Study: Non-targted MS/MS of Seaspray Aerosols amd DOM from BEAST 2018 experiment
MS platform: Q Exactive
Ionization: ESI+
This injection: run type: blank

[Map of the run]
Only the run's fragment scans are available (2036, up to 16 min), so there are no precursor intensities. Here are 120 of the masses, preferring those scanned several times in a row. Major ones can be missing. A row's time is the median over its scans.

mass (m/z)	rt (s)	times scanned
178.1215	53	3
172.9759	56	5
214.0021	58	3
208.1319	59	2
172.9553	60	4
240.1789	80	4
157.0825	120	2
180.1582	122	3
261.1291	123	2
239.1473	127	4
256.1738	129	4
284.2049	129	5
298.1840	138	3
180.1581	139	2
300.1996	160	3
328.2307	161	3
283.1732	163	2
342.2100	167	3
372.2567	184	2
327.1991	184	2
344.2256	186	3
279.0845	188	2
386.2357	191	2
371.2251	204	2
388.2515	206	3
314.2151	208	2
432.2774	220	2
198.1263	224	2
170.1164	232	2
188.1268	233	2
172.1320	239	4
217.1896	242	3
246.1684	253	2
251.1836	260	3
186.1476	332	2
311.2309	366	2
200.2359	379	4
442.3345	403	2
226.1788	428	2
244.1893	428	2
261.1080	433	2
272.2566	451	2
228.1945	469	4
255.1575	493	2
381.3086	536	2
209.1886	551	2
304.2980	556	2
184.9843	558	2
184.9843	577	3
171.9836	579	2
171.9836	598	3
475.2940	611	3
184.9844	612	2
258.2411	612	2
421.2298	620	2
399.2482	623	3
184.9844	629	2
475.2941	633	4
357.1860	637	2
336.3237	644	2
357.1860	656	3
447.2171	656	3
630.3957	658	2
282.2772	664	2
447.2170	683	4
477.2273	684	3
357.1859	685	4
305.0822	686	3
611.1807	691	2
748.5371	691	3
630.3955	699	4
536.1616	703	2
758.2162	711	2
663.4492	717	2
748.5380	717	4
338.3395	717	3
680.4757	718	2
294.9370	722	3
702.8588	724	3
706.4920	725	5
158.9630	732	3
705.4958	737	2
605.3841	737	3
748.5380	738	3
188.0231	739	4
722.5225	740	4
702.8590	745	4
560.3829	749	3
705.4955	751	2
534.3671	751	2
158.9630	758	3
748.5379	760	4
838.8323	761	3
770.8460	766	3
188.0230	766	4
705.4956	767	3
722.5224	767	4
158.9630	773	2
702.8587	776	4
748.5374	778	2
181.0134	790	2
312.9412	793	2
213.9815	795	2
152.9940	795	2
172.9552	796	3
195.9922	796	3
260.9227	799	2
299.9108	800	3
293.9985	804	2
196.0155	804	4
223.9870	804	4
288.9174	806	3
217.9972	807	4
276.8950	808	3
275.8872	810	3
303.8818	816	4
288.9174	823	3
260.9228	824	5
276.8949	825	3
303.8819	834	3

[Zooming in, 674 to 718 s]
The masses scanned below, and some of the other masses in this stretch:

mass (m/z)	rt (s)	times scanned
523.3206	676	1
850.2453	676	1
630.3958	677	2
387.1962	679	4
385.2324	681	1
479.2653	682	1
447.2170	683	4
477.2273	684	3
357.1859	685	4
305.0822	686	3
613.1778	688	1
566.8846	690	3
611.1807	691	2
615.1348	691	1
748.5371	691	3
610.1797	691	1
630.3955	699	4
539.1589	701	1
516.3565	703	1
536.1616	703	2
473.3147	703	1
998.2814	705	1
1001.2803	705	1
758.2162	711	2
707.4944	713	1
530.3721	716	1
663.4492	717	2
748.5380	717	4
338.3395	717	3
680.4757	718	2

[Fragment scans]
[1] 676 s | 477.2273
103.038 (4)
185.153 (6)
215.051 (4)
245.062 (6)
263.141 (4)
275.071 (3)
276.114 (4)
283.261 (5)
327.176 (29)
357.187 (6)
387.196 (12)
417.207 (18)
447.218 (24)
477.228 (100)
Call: Precursor loses CH2O to 447.218, C2H4O2 to 417.207. Peaks explained: 447.218 C19H36NaO10+, 417.207 C18H34NaO9+, 387.196 C17H32NaO8+, 327.176 C15H28NaO6+. Tentative composition C20H38NaO11+. Estimated probability 0.66.

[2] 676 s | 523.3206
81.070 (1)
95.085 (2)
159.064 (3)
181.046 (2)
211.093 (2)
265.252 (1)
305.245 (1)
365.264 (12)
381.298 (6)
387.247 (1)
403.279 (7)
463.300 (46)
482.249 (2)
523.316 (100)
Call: Precursor loses C2H4O2 to 463.300. Ranked ion formulas (unconfirmed): C27H48NaO8+, score 0.32.

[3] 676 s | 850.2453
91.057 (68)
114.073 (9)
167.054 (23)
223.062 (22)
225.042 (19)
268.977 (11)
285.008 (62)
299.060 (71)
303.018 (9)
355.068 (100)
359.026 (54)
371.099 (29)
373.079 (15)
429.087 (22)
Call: Reads as siloxane background ion. Estimated probability 0.95.

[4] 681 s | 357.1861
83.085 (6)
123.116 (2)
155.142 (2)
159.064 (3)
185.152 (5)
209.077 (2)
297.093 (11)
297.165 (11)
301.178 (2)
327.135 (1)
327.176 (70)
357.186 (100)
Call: Precursor loses CH2O to 327.176, C2H4O2 to 297.165. Fragments: 327.176 C15H28NaO6+, 297.165 C14H26NaO5+, 185.152 C11H21O2+, 83.085 C6H11+. Tentative composition C16H30NaO7+. Estimated probability 0.62.

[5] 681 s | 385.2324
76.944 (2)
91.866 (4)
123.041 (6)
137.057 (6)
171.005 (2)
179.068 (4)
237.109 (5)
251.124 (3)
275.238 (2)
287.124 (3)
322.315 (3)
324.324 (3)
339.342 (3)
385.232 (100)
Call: Assigned ions: 237.109 C11H18NaO4+, 179.068 C8H12NaO3+, 137.057 C6H10NaO2+, 123.041 C5H8NaO2+. Tentative composition C22H34NaO4+. Estimated probability 0.79.
Possible structures for C22H34O4 [M+Na]+ (probability): Diisoheptyl phthalate, CC(C)CCCCOC(=O)c1ccccc1C(=O)OCCCCC(C)C 13%; Diheptyl phthalate, CCCCCCCOC(=O)c1ccccc1C(=O)OCCCCCCC 5%; not listed 82%

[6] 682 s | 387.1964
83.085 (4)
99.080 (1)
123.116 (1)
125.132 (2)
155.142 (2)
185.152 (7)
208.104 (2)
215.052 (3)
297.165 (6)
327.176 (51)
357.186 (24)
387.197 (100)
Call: Precursor loses CH2O to 357.186, C2H4O2 to 327.176. Peaks explained: 357.186 C16H30NaO7+, 327.176 C15H28NaO6+, 297.165 C14H26NaO5+, 215.052 C7H12NaO6+, 185.152 C11H21O2+, 83.085 C6H11+. Tentative composition C17H32NaO8+. Estimated probability 0.70.

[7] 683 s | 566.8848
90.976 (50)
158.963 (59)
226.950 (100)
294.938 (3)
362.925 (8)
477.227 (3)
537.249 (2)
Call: Reads as salt cluster ion. Estimated probability 0.80.

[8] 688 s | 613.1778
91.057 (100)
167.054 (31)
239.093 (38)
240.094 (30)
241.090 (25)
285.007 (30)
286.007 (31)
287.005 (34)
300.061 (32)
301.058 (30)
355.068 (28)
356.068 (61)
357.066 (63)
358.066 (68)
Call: Not annotated.

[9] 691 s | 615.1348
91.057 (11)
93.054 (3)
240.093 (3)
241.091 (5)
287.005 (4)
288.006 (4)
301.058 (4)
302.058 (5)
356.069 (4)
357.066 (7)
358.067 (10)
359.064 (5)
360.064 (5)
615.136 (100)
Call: Unassigned.

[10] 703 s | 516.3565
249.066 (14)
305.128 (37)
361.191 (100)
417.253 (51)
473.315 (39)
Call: Ranked ion formulas (unconfirmed): C31H51NO3P+, score 0.28.

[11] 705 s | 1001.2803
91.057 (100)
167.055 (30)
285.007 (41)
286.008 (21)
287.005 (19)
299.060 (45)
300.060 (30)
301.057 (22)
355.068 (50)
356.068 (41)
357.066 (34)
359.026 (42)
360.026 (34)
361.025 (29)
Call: No annotation.

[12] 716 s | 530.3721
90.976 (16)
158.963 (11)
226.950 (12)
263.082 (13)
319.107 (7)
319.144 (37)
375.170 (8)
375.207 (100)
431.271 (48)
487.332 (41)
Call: Ranked ion formulas (unconfirmed): C32H53NO3P+, score 0.15.

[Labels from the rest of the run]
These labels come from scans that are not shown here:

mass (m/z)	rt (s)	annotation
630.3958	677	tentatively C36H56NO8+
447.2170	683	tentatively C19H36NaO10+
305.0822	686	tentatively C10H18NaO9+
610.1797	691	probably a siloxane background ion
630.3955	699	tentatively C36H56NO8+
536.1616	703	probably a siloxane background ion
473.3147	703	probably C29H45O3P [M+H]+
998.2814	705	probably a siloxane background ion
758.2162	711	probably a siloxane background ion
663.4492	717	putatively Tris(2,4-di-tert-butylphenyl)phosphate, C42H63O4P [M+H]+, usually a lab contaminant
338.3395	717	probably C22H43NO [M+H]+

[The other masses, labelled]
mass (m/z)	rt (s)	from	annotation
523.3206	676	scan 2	not assigned
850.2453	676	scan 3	probably a siloxane background ion
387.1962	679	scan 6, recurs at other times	tentatively C17H32NaO8+ (perhaps background, or a peak's tail)
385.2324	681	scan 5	tentatively C22H34NaO4+
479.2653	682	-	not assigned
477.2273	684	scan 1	tentatively C20H38NaO11+
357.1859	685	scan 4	tentatively C16H30NaO7+
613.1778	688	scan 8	not assigned
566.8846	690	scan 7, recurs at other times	probably a salt cluster ion (perhaps background, or a peak's tail)
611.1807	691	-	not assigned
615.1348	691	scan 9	not assigned
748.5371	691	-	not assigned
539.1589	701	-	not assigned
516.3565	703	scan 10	not assigned
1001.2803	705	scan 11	not assigned
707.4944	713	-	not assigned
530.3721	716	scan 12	not assigned
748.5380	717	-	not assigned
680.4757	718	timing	probably [M+NH4]+ of the molecule that gives 663.4492 (putatively Tris(2,4-di-tert-butylphenyl)phosphate), usually a lab contaminant

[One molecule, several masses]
- At 717 s, 2 masses probably come from one molecule, putatively Tris(2,4-di-tert-butylphenyl)phosphate (C42H63O4P), usually a lab contaminant: 663.4492 [M+H]+ and 680.4757 [M+NH4]+.